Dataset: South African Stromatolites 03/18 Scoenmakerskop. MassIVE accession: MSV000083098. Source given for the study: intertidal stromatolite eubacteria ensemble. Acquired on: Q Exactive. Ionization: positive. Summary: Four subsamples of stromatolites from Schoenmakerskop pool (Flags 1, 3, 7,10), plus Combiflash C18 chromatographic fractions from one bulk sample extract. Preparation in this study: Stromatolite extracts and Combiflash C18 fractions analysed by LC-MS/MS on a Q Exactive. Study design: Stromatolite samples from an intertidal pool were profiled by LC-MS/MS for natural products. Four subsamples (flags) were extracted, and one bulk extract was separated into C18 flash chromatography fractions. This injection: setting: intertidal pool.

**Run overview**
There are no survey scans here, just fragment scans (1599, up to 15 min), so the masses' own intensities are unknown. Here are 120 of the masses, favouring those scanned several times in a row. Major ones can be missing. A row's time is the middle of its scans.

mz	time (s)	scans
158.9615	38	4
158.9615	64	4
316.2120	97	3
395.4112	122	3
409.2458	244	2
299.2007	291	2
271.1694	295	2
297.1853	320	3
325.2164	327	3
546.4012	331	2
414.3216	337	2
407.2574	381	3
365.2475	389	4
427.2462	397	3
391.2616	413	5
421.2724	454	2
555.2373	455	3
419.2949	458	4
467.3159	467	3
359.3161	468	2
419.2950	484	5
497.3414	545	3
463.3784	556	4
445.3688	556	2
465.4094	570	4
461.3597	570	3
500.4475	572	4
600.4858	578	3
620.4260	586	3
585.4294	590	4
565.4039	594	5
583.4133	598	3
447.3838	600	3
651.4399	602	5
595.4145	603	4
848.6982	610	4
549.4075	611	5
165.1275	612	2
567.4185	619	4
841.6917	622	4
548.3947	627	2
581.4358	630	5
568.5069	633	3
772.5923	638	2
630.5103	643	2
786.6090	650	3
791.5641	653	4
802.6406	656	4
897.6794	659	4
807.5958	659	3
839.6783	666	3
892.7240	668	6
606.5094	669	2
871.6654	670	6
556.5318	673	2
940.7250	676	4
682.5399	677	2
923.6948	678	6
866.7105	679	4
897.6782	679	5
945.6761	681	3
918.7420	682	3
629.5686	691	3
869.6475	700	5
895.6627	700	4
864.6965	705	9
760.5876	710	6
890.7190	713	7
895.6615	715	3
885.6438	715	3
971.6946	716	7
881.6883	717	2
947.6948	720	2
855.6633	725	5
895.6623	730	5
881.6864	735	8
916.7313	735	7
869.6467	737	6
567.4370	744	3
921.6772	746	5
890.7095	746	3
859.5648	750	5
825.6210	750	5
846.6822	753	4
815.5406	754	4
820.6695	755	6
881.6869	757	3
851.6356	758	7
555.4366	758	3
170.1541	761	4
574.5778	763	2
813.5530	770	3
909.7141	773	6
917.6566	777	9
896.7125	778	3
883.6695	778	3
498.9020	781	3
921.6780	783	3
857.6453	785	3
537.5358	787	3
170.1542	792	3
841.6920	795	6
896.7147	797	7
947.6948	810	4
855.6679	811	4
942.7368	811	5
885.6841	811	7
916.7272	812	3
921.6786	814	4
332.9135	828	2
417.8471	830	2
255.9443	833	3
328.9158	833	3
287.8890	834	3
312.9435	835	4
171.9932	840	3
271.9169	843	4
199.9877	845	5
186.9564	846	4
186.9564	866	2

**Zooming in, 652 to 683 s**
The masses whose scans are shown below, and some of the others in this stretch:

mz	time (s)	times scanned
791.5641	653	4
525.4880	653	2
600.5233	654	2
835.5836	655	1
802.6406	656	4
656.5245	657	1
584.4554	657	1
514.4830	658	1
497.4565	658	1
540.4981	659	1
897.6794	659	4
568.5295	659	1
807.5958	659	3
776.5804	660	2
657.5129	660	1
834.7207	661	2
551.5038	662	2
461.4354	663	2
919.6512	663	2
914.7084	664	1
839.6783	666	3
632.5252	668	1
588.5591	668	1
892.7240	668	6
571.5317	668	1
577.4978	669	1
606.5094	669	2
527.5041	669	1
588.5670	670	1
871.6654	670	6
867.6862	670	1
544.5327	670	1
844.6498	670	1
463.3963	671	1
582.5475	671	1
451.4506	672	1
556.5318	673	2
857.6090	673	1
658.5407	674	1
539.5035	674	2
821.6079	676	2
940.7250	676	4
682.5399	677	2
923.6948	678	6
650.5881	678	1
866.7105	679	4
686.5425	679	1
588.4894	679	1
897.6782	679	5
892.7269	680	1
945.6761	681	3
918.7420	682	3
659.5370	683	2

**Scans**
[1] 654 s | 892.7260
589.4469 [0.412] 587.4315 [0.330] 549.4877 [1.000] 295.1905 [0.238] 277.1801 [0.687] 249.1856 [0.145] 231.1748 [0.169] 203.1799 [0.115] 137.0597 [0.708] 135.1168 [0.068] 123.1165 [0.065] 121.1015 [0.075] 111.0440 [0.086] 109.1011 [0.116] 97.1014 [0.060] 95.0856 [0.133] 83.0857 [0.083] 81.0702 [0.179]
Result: Likely formula C53H94O9 ([M+NH4]+, ion C53H98NO9+). (p = 0.94)

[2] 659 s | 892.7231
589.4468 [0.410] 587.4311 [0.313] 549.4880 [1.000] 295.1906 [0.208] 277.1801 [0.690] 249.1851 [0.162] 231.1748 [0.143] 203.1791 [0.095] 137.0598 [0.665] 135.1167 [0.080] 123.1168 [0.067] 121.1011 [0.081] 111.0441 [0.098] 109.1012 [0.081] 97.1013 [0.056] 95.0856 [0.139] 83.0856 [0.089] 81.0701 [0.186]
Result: Likely formula C53H94O9 ([M+NH4]+, ion C53H98NO9+). (p = 0.94)

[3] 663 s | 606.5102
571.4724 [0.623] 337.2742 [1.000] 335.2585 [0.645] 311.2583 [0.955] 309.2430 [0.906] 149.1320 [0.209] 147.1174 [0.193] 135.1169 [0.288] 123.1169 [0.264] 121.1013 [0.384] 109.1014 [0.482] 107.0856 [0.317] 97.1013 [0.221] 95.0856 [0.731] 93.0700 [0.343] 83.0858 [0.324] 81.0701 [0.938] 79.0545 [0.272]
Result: Level 3: DG 34:4 | C37H64O5 | [M+NH4]+. Only the total of carbons and double bonds is known.

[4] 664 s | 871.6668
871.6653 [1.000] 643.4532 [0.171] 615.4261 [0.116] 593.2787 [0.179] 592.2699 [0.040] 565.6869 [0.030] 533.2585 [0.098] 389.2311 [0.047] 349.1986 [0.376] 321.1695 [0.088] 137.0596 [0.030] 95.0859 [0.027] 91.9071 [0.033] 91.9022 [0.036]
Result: Likely formula C51H92O9 ([M+Na]+, ion C51H92NaO9+). This scan alone may not settle the call. (p = 0.74)

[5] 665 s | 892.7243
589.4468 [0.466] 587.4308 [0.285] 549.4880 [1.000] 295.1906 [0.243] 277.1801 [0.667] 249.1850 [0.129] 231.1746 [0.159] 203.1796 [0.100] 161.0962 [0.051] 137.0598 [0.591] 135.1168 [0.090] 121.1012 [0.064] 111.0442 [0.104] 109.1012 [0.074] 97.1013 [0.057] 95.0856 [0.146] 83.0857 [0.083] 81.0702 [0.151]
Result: Likely formula C53H94O9 ([M+NH4]+, ion C53H98NO9+). (p = 0.94)

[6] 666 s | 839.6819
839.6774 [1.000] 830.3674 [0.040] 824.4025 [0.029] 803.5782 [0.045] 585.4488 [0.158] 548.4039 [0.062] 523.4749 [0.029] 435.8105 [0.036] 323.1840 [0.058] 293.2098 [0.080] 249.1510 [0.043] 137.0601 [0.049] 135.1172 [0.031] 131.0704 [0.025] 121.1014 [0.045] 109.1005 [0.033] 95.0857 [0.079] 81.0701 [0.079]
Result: By mass alone: 137.0601 C8H9O2+, 135.1172 C10H15+, 131.0704 C6H11O3+, 95.0857 C7H11+, 81.0701 C6H9+. No formula scored well. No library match.

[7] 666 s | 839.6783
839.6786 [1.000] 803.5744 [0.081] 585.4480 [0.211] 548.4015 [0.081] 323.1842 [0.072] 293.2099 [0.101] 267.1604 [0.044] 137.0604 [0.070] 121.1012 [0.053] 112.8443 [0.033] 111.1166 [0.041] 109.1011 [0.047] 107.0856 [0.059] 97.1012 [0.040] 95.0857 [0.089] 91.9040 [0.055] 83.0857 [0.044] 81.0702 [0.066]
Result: By mass alone: 137.0604 C8H9O2+, 109.1011 C8H13+, 107.0856 C8H11+, 95.0857 C7H11+, 81.0702 C6H9+. No formula scored well. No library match.

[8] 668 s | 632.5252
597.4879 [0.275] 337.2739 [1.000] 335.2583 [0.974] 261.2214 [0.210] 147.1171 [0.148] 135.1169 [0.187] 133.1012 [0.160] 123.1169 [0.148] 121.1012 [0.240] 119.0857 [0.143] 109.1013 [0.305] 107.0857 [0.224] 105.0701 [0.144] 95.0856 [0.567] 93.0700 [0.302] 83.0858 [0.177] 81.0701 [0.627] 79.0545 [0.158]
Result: DG 18:2_18:3, C39H66O5, [M+NH4]+; diacylglycerol by its class-specific fragments.

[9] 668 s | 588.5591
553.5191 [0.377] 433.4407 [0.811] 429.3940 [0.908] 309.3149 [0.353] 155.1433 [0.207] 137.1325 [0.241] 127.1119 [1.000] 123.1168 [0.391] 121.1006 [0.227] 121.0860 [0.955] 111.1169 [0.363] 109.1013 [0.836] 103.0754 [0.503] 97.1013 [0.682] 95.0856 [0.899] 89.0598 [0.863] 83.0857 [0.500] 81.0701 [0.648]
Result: By mass alone: 127.1119 C8H15O+, 109.1013 C8H13+, 97.1013 C7H13+, 95.0856 C7H11+, 89.0598 C4H9O2+. No formula scored well. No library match.

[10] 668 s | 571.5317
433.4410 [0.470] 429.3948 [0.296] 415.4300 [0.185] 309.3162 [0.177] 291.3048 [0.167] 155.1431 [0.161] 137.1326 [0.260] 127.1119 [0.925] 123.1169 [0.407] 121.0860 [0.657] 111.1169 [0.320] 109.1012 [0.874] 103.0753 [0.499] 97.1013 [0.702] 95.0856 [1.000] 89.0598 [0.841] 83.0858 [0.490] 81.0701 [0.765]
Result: By mass alone: 127.1119 C8H15O+, 109.1012 C8H13+, 95.0856 C7H11+, 89.0598 C4H9O2+, 81.0701 C6H9+. Formula candidates: C35H71O5+ 0.85. Top candidate: [M+H]+ of C35H70O5. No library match.

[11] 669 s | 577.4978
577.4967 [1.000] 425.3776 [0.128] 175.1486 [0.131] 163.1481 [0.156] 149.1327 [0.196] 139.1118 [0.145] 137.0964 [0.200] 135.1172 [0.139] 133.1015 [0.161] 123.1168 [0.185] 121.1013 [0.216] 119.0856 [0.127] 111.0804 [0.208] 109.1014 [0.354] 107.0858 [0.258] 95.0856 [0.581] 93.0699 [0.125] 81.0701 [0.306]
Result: Tentative composition C40H65O2+. (p = 0.74)

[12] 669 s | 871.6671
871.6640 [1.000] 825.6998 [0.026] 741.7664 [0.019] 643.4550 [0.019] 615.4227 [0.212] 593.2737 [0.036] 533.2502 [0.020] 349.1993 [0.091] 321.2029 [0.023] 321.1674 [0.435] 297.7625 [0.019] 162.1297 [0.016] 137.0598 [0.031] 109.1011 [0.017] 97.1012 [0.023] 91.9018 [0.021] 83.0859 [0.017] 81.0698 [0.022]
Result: Fragment formulas: 615.4227 C35H60NaO7+, 349.1993 C18H30NaO5+, 321.1674 C16H26NaO5+. Likely formula C51H92O9 ([M+Na]+, ion C51H92NaO9+). (p = 0.86)

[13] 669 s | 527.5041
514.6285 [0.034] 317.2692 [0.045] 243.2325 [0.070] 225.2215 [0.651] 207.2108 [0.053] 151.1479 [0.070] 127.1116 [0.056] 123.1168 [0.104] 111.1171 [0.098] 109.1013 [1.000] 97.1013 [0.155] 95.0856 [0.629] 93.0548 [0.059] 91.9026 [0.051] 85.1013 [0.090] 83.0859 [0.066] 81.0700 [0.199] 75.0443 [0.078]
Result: Fragments: 225.2215 C15H29O+, 123.1168 C9H15+, 109.1013 C8H13+, 97.1013 C7H13+, 95.0856 C7H11+, 81.0700 C6H9+. Ion formula C33H67O4+; adduct and structure open. (p = 0.98) Class: Glycerolipids.

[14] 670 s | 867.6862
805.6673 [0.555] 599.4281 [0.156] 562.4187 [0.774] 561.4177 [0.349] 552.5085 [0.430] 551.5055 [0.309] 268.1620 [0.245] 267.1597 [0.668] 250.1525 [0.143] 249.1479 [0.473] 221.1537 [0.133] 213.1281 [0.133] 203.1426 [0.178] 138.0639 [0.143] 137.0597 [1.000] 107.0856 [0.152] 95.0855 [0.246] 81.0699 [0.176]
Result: By mass alone: 107.0856 C8H11+, 95.0855 C7H11+, 81.0699 C6H9+. No formula scored well. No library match.

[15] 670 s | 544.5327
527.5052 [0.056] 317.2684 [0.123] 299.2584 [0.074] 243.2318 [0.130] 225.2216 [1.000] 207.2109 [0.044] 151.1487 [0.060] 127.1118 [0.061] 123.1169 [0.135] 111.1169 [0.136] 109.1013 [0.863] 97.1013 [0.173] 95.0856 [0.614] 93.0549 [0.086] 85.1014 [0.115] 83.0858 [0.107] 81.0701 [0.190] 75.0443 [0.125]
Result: Likely formula C33H66O4 ([M+NH4]+, ion C33H70NO4+). (p = 0.99) Class: Glycerolipids.

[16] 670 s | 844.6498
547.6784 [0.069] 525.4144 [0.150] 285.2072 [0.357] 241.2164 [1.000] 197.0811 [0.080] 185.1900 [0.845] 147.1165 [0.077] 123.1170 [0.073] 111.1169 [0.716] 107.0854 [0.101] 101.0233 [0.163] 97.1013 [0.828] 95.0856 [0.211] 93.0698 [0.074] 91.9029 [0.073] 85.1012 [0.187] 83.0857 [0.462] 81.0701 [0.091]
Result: By mass alone: 111.1169 C8H15+, 97.1013 C7H13+, 95.0856 C7H11+, 85.1012 C6H13+, 83.0857 C6H11+. No formula scored well. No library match.

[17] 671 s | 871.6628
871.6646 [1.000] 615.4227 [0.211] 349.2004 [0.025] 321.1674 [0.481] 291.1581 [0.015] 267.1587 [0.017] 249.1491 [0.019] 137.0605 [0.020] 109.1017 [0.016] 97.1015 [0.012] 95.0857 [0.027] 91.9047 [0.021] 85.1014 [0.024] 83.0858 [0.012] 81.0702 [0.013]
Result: Likely formula C51H92O9 ([M+Na]+, ion C51H92NaO9+). (p = 0.90)

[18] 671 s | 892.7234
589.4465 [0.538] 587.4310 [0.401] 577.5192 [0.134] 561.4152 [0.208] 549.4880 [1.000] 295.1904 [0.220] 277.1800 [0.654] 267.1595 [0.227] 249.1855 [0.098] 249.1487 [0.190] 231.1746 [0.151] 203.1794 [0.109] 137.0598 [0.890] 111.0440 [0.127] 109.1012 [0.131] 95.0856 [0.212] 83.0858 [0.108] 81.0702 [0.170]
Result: Fragments: 589.4465 C36H61O6+, 549.4880 C35H65O4+, 277.1800 C17H25O3+, 137.0598 C8H9O2+. Likely formula C53H94O9 ([M+NH4]+, ion C53H98NO9+). (p = 0.94)

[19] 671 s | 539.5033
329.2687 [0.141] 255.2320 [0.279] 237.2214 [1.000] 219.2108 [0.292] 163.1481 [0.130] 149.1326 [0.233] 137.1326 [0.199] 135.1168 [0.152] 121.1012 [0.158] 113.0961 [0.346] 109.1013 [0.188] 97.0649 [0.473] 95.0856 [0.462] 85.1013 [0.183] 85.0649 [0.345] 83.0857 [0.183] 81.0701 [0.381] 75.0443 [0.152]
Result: Ion formula C34H67O4+; adduct and structure open. (p = 0.99) Class: Glycerolipids.

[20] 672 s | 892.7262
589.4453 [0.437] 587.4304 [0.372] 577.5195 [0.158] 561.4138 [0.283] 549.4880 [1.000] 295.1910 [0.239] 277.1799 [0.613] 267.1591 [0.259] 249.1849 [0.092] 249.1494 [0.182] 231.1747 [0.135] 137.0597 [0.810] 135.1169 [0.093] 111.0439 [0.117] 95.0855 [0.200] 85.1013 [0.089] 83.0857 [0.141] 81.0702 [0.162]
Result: Fragment formulas: 549.4880 C35H65O4+, 137.0597 C8H9O2+. Likely formula C53H94O9 ([M+NH4]+, ion C53H98NO9+). (p = 0.93)

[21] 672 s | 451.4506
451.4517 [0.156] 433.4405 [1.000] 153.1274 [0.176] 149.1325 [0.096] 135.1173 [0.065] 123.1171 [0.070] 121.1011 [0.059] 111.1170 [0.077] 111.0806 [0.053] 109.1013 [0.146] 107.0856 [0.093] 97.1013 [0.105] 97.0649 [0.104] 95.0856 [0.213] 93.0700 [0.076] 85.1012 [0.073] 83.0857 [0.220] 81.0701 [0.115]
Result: Neutral losses: H2O to 433.4405. Fragment formulas: 433.4405 C30H57O+, 95.0856 C7H11+, 83.0857 C6H11+. Tentative composition C30H59O2+. (p = 0.82)

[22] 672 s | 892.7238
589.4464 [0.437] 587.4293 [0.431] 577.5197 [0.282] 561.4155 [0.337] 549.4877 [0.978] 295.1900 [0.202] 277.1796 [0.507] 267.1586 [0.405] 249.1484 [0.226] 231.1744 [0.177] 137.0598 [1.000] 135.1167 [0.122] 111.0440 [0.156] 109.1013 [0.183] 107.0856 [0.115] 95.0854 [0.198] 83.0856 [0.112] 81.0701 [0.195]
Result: Likely formula C53H94O9 ([M+NH4]+, ion C53H98NO9+). (p = 0.92)

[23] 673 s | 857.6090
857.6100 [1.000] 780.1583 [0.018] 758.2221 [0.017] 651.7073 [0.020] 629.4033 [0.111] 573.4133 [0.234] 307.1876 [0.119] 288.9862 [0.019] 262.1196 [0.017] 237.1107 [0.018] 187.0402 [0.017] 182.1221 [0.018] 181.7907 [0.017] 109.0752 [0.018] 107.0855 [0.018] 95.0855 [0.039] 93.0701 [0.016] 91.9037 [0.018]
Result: By mass alone: 107.0855 C8H11+, 95.0855 C7H11+, 93.0701 C7H9+. No formula scored well. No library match.

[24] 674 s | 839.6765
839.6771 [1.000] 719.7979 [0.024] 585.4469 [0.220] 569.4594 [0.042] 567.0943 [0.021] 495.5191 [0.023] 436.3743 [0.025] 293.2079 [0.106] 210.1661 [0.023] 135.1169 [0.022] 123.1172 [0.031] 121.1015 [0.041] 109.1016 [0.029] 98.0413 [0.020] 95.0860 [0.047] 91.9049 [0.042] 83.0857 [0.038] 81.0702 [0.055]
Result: By mass alone: 123.1172 C9H15+, 109.1016 C8H13+, 95.0860 C7H11+, 83.0857 C6H11+, 81.0702 C6H9+. No formula scored well. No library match.

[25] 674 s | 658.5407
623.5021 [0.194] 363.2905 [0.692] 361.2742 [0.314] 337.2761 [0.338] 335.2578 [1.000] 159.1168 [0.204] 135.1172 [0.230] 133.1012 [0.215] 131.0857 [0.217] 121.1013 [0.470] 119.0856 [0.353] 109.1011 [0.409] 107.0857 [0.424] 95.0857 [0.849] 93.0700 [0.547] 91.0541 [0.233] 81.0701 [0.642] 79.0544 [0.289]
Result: Fragments: 363.2905 C23H39O3+, 335.2578 C21H35O3+, 95.0857 C7H11+, 81.0701 C6H9+. Ion formula C41H72NO5+; adduct and structure open. (p = 1.00) Class: Glycerolipids.

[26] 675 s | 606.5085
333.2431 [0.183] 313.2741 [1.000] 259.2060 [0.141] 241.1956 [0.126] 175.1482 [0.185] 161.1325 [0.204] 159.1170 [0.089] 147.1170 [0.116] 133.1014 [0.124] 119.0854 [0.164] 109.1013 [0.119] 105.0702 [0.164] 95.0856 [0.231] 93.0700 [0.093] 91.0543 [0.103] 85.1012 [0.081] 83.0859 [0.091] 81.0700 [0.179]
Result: Assigned ions: 313.2741 C19H37O3+, 95.0856 C7H11+. Likely formula C37H64O5 ([M+NH4]+, ion C37H68NO5+). (p = 0.98) Class: Glycerolipids.

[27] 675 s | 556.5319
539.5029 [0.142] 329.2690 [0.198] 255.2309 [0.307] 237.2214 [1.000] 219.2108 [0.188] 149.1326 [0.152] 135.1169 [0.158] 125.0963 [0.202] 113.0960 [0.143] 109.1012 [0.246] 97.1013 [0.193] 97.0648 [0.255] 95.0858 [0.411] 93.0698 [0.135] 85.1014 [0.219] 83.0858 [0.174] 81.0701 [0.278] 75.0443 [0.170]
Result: Tentative composition C34H70NO4+. This scan alone may not settle the call. (p = 0.57)

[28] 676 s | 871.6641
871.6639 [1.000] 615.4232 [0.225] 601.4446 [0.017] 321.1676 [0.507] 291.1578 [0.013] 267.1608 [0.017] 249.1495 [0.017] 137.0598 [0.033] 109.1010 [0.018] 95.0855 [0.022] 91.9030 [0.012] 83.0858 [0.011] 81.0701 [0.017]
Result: Likely formula C51H92O9 ([M+Na]+, ion C51H92NaO9+). (p = 0.90)

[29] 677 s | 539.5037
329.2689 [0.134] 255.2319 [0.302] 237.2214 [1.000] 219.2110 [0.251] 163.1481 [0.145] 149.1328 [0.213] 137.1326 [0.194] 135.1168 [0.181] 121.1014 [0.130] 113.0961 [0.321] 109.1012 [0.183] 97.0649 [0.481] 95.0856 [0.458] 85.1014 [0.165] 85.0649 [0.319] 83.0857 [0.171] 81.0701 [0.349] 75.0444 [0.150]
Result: Ion formula C34H67O4+; adduct and structure open. (p = 0.99) Class: Glycerolipids.

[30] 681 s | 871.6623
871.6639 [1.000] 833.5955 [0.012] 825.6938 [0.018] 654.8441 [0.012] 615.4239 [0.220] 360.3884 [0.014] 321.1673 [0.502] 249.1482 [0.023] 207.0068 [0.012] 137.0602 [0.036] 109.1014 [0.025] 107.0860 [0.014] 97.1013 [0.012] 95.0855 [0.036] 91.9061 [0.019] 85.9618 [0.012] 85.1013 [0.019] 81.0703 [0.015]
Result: Likely formula C51H92O9 ([M+Na]+, ion C51H92NaO9+). (p = 0.90)

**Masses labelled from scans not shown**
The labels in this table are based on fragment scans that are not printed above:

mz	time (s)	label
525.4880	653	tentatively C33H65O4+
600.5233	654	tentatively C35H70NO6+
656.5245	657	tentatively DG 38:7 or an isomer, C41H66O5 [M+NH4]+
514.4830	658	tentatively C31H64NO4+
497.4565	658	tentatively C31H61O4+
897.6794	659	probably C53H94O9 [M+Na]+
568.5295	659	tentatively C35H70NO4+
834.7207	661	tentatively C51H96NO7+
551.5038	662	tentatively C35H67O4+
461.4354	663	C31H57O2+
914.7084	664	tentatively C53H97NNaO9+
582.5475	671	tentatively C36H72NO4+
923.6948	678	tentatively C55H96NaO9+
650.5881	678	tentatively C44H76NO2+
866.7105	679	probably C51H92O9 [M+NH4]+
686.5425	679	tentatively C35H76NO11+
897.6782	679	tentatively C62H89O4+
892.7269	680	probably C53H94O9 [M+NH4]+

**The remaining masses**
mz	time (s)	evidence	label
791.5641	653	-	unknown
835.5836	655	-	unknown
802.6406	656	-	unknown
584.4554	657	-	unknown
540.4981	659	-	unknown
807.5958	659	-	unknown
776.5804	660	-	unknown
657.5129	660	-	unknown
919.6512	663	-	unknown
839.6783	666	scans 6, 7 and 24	unknown
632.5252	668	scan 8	DG 18:2_18:3, C39H66O5 [M+NH4]+
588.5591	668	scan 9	unknown
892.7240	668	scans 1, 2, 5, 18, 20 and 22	probably C53H94O9 [M+NH4]+
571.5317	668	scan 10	unknown
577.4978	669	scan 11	tentatively C40H65O2+
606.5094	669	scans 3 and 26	DG 34:4, C37H64O5 [M+NH4]+
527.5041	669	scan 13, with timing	probably [M+H]+ of the molecule that gives 544.5327 (C33H66O4)
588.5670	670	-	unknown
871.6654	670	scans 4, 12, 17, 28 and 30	probably C51H92O9 [M+Na]+
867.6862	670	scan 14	unknown
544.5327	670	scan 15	probably C33H66O4 [M+NH4]+
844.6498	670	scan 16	unknown
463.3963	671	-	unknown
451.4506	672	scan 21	tentatively C30H59O2+
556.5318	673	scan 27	tentatively C34H70NO4+
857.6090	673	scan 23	unknown
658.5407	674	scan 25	C41H72NO5+
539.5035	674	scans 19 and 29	C34H67O4+
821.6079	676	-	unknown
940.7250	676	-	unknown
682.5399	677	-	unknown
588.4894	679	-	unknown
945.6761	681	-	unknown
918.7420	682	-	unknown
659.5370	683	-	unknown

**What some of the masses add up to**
- At 670 s, 2 masses probably come from one molecule, C33H66O4: 544.5327 [M+NH4]+ and 527.5041 [M+H]+.